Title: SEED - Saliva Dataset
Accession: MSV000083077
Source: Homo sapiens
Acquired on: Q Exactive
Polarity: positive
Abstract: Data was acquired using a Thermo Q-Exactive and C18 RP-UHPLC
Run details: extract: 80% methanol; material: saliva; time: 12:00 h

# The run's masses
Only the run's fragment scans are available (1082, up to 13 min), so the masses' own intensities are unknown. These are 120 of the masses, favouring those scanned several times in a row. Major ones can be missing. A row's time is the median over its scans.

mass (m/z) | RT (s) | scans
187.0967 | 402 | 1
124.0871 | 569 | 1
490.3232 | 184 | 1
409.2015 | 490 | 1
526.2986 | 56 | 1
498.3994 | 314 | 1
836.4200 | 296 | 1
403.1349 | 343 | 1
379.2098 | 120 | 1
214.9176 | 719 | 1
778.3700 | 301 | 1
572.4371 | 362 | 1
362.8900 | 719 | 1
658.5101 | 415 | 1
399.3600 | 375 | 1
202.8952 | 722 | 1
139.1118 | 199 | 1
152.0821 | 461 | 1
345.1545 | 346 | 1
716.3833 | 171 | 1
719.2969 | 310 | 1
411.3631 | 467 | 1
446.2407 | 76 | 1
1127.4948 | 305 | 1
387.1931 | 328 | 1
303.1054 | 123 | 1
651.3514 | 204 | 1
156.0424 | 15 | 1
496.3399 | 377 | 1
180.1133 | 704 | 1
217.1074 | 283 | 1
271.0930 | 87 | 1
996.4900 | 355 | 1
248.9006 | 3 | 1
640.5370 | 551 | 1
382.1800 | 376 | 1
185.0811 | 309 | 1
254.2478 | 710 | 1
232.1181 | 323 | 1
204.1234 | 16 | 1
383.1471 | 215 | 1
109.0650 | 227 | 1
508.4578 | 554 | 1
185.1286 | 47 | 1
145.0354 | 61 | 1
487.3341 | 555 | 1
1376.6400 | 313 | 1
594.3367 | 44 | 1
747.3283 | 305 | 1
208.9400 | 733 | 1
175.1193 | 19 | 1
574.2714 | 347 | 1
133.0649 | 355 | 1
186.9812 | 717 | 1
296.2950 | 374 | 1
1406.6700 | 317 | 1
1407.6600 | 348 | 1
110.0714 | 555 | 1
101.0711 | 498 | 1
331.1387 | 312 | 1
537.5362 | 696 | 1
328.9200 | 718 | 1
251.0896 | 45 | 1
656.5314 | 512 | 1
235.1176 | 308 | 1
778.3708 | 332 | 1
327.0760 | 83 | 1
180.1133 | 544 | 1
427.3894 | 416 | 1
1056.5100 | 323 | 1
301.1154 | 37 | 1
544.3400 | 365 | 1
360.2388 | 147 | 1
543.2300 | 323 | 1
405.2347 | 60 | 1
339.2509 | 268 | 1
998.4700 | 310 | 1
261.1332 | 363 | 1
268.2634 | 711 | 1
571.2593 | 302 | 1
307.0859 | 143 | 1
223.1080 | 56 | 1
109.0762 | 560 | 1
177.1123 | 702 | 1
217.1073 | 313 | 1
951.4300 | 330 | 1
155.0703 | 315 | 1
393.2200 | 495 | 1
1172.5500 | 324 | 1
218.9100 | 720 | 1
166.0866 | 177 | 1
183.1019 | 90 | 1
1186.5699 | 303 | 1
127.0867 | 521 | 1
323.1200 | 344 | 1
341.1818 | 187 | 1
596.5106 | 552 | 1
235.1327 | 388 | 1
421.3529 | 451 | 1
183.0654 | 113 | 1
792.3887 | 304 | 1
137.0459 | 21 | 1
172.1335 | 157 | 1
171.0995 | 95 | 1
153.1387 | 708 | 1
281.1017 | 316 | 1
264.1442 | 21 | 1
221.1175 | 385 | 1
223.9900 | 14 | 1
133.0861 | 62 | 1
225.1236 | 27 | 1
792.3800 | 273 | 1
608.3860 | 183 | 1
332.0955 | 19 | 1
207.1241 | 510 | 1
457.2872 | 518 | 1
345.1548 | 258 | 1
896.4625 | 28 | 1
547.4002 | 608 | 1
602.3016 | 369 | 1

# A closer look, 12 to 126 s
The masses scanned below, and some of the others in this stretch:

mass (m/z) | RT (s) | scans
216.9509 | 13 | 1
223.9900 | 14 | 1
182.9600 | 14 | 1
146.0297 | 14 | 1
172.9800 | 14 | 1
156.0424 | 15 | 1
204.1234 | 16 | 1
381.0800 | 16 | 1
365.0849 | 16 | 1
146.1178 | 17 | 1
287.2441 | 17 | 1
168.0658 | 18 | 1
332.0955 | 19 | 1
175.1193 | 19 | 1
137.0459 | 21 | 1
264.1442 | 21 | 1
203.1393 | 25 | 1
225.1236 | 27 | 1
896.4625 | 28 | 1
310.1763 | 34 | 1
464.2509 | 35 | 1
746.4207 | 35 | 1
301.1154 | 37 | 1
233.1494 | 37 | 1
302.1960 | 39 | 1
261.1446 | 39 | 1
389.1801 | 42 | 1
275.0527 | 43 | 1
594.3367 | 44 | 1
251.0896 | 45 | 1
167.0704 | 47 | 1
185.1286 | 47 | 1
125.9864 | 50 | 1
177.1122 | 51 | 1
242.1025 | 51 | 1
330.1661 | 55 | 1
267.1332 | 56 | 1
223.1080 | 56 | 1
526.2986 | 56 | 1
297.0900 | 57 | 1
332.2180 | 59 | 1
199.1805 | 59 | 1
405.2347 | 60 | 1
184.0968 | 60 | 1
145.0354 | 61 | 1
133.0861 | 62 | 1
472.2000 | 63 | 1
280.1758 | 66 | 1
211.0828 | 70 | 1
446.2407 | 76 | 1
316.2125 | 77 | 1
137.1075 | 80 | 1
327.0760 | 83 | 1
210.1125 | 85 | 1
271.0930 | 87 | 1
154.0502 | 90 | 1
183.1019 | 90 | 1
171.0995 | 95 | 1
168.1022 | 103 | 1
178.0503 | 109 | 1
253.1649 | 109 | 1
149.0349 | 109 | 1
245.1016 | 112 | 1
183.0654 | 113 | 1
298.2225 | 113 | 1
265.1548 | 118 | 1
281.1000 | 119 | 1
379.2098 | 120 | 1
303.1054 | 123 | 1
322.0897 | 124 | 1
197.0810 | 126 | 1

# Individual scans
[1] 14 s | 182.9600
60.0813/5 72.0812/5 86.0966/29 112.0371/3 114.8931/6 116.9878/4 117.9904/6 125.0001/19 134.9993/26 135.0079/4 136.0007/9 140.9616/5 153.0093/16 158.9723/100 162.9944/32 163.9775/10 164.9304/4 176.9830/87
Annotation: Not annotated.

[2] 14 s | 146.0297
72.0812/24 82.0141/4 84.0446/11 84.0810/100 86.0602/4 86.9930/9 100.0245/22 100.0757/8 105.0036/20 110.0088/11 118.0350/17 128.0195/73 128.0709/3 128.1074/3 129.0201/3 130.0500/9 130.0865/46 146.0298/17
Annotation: Reads as magnesium adduct ion (MgC3H8NO4+). (p = 0.67)

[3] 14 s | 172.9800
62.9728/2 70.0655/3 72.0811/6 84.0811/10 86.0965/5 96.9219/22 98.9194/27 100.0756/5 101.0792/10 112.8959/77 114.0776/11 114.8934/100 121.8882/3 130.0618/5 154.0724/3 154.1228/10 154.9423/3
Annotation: No annotation.

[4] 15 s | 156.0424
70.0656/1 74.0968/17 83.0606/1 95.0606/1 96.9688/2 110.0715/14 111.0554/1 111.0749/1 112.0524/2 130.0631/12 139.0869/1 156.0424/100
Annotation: Reads as inorganic or metal-containing ion. This scan alone may not settle the call. (p = 0.78)

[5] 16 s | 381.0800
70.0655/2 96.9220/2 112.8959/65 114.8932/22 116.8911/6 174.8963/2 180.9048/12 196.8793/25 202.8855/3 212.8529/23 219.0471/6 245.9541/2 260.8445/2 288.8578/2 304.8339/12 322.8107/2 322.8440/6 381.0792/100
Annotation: Reads as inorganic or metal-containing ion. (p = 0.80)

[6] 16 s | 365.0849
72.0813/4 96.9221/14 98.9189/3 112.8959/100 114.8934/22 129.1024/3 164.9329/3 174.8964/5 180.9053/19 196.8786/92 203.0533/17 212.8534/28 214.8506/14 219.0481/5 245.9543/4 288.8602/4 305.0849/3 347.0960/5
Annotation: Ion formula probably C15H18NaO9+. This scan alone may not settle the call.

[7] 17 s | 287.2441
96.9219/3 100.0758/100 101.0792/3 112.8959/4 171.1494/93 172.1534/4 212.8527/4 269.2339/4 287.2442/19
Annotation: [M+H]+ of C14H30N4O2, probably N1,N12-Diacetylspermine, CC(=O)NCCCNCCCCNCCCNC(C)=O. (p = 0.73). Class: Carboximidic acids and derivatives.
Candidates for C14H30N4O2 [M+H]+, with the chance of each: N1,N12-Diacetylspermine, CC(=O)NCCCNCCCCNCCCNC(C)=O, p=0.73; something else, p=0.27

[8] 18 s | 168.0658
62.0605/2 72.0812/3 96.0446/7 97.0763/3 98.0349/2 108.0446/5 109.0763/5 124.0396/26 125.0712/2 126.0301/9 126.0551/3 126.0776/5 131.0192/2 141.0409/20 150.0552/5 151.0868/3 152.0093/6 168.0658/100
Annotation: Precursor loses H2O to 150.0552, C2H2O to 126.0551, C2H4O2 to 108.0446. Composition C8H10NO3+; not identified further. This scan alone may not settle the call.

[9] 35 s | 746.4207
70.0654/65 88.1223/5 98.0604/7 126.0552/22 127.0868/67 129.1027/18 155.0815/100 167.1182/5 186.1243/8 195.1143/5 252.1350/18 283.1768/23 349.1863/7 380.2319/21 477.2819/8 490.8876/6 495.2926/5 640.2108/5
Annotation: Likely formula C35H55N9O9 ([M+H]+, ion C35H56N9O9+). (p = 0.98). Class: Polypeptides.
Candidates for C35H55N9O9 [M+H]+, with the chance of each: NCCCCC(NC(=O)CNC(=O)C1CCCN1C(=O)C1CCCN1C(=O)C1CCCN1C(=O)C1CCCN1C(=O)CN)C(=O)N1CCCC1C(=O)O (in silico), p=0.15; something else, p=0.85

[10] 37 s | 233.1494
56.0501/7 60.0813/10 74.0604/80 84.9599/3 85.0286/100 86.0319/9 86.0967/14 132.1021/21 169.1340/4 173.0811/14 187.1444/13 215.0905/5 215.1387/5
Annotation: Assigned ions: 85.0286 C4H5O2+, 74.0604 C3H8NO+. Likely formula C10H20N2O4 ([M+H]+, ion C10H21N2O4+). (p = 1.00)

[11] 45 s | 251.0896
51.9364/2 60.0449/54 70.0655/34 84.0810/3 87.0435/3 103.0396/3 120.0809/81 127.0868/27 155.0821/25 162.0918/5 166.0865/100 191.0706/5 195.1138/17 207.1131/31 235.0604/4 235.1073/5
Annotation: Small ions: 155.0821 C7H11N2O2+, 127.0868 C6H11N2O+, 120.0809 C8H10N+, 70.0655 C4H8N+, 60.0449 C2H6NO+.

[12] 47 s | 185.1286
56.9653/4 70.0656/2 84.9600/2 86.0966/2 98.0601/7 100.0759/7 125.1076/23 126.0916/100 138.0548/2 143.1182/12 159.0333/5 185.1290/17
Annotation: Precursor loses C2H2O to 143.1182, C2H4O2 to 125.1076. Assigned product ions: 143.1182 C7H15N2O+, 126.0916 C7H12NO+, 125.1076 C7H13N2+, 100.0759 C5H10NO+. Likely formula C9H16N2O2 ([M+H]+, ion C9H17N2O2+). (p = 0.86).
Candidates for C9H16N2O2 [M+H]+, with the chance of each: N-[3-(2-oxopyrrolidin-1-yl)propyl]acetamide, CC(=O)NCCCN1CCCC1=O, p=0.44; something else, p=0.56

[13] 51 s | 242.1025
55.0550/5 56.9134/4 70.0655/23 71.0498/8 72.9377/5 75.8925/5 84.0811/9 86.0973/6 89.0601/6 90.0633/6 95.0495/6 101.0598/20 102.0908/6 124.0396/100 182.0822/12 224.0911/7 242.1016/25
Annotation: Assigned product ions: 182.0822 C9H12NO3+, 124.0396 C6H6NO2+, 101.0598 C5H9O2+, 84.0811 C5H10N+, 71.0498 C4H7O+, 70.0655 C4H8N+. Composition C11H16NO5+; not identified further. (p = 0.98).
Candidates for C11H15NO5 [M+H]+, with the chance of each: O=C(OCC(CO)(CO)CO)c1cccnc1, p=0.14; O=C(OCC(CO)(CO)CO)c1ccncc1 (in silico), p=0.08; O=C(OCC(CO)(CO)CO)c1ccccn1 (in silico), p=0.07; something else, p=0.71

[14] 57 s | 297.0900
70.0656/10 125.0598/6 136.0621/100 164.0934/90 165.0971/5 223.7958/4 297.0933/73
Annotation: Small ions: 136.0621 C5H6N5+, 125.0598 C7H9O2+, 70.0656 C4H8N+. Candidate ion formulas, none certain: C11H11F2N6O2+ 0.09.

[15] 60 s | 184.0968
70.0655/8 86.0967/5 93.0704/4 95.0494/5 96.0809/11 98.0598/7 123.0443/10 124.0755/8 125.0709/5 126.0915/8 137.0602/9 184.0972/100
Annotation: Assigned ions: 137.0602 C8H9O2+, 123.0443 C7H7O2+, 96.0809 C6H10N+, 70.0655 C4H8N+. Composition C9H14NO3+; not identified further. (p = 1.00)

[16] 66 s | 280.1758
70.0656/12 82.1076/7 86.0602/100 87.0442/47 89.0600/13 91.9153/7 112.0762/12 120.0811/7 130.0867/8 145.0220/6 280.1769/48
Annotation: Peaks explained: 89.0600 C4H9O2+, 87.0442 C4H7O2+, 86.0602 C4H8NO+. Composition C12H26NO6+; not identified further. (p = 0.96)

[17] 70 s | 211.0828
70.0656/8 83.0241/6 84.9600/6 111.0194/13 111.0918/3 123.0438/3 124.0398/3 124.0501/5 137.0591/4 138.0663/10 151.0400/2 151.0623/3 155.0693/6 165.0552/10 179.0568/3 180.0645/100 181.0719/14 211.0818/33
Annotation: Likely formula C8H10N4O3 ([M+H]+, ion C8H11N4O3+). (p = 0.86).
Candidates for C8H10N4O3 [M+H]+, with the chance of each: COn1c(=O)c2c(ncn2C)n(C)c1=O (in silico), p=0.15; 1-methoxy-3,8-dimethyl-7H-purine-2,6-dione, COn1c(=O)c2[nH]c(C)nc2n(C)c1=O, p=0.07; 6-methoxy-1,4-dimethylpyrazolo[4,5-d]pyrimidine-5,7-dione, COn1c(=O)c2c(cnn2C)n(C)c1=O, p=0.05; something else, p=0.73

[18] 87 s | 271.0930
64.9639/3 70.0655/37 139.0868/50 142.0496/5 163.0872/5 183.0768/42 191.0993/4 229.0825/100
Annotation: Likely formula C11H14N2O6 ([M+H]+, ion C11H15N2O6+). (p = 0.86)

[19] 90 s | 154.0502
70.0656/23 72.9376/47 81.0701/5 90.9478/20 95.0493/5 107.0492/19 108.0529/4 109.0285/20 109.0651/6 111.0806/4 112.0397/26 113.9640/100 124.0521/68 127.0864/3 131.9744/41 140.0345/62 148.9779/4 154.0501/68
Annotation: Precursor loses C2H2O to 112.0397, CH3NO to 109.0285. Ion formula probably C7H8NO3+.

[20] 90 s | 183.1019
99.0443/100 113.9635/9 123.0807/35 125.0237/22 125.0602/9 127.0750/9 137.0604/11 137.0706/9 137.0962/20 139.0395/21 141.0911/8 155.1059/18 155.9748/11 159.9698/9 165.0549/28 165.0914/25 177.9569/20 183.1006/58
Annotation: Likely formula C10H14O3 ([M+H]+, ion C10H15O3+). (p = 0.80)

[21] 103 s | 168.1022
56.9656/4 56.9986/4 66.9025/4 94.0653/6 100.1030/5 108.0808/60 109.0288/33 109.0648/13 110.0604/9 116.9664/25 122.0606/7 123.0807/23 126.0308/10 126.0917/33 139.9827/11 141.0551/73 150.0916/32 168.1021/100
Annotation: Precursor loses H2O to 150.0916, C2H2O to 126.0917, C3H9N to 109.0288, C2H4O2 to 108.0808. Composition C9H14NO2+; not identified further. (p = 0.97)

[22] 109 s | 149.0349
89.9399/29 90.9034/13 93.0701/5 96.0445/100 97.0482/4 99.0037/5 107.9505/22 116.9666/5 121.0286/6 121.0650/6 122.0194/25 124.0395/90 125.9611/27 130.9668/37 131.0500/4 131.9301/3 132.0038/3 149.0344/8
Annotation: Unassigned.

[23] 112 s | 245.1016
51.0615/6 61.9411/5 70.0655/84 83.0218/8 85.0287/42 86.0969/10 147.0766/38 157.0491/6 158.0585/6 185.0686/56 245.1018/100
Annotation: Small ions: 86.0969 C5H12N+, 85.0287 C4H5O2+, 70.0655 C4H8N+.

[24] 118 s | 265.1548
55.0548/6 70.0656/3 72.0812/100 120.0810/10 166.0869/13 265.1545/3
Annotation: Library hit: Valylphenylalanine; C14H20N2O3; [M+H]+; CC(C)C(N)C(=O)NC(Cc1ccccc1)C(=O)O. No standard was run, so an isomer is possible.

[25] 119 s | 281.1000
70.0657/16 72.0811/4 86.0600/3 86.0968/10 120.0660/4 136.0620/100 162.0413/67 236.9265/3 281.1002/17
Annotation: Likely formula C10H12N6O4 ([M+H]+, ion C10H13N6O4+). (p = 0.99).
Candidates for C10H12N6O4 [M+H]+, with the chance of each: 3-hydroxy-2-(7H-purin-6-ylcarbamoylamino)butanoic acid, CC(O)C(NC(=O)Nc1ncnc2nc[nH]c12)C(=O)O, p=0.38; something else, p=0.62

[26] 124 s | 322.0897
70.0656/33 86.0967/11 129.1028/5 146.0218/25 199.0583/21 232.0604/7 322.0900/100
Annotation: Likely formula C13H17NO7 ([M+Na]+, ion C13H17NNaO7+). (p = 0.96).
Candidates for C13H17NO7 [M+Na]+, with the chance of each: COC1C(O)C(O)C(O)C(O)C1OC(=O)c1cccnc1, p=0.21; COC1OC(COC(=O)c2ccccn2)C(O)C(O)C1O, p=0.13; COC1OC(COC(=O)c2cccnc2)C(O)C(O)C1O (in silico), p=0.13; something else, p=0.53

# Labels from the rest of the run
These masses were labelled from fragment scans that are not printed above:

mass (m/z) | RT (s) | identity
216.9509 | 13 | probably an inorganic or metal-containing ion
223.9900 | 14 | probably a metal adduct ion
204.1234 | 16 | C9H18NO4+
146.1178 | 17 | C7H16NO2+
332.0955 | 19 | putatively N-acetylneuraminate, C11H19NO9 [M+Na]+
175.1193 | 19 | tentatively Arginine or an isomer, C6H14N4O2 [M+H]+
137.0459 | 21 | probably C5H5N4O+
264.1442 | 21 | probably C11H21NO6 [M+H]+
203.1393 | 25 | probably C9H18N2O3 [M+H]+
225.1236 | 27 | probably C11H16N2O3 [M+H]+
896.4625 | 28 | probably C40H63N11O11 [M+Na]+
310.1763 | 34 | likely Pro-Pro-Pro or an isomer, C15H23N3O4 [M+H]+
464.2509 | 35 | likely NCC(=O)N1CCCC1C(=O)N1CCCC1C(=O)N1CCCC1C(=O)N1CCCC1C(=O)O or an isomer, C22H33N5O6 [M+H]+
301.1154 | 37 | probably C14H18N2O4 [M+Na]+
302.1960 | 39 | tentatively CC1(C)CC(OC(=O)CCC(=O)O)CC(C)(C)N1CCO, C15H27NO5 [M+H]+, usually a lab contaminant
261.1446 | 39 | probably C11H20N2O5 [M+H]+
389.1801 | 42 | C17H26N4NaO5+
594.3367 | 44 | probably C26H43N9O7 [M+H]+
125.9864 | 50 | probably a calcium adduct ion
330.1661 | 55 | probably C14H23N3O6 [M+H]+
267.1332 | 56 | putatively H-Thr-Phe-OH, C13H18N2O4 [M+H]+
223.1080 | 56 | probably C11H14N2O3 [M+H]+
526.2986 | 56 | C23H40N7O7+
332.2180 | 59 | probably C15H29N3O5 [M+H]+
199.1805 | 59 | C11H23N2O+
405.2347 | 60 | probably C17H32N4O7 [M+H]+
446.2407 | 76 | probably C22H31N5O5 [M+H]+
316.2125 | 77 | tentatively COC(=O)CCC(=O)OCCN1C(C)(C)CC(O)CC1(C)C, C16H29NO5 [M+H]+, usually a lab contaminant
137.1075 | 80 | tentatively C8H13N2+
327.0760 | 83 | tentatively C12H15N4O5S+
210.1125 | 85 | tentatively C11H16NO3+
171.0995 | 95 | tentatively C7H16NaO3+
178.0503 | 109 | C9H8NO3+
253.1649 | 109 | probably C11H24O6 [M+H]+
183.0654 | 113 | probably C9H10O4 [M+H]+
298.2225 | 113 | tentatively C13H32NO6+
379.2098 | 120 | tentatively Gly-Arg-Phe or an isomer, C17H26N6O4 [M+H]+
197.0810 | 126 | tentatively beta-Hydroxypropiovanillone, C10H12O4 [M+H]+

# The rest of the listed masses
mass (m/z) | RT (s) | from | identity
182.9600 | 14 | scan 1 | no label
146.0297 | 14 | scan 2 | probably a magnesium adduct ion
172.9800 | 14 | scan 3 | no label
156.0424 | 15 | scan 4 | probably an inorganic or metal-containing ion
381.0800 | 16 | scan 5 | probably an inorganic or metal-containing ion
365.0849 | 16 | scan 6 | tentatively C15H18NaO9+
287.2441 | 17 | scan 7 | likely N1,N12-Diacetylspermine, C14H30N4O2 [M+H]+
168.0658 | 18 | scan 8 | probably C8H10NO3+
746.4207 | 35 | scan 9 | probably C35H55N9O9 [M+H]+
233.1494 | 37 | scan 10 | probably C10H20N2O4 [M+H]+
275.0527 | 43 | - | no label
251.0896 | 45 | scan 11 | no label
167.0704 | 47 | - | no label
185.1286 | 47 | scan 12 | probably C9H16N2O2 [M+H]+
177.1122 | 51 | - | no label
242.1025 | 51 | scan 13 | C11H16NO5+
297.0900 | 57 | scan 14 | no label
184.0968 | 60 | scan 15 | C9H14NO3+
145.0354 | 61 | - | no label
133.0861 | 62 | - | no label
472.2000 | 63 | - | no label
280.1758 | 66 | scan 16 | C12H26NO6+
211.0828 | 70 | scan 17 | probably C8H10N4O3 [M+H]+
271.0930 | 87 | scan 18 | probably C11H14N2O6 [M+H]+
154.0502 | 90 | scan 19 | tentatively C7H8NO3+
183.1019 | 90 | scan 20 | probably C10H14O3 [M+H]+
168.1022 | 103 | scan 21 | C9H14NO2+
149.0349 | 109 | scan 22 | no label
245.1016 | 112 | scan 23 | no label
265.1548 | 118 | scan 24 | putatively Valylphenylalanine, C14H20N2O3 [M+H]+
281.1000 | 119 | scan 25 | probably C10H12N6O4 [M+H]+
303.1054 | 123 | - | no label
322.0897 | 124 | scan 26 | probably C13H17NO7 [M+Na]+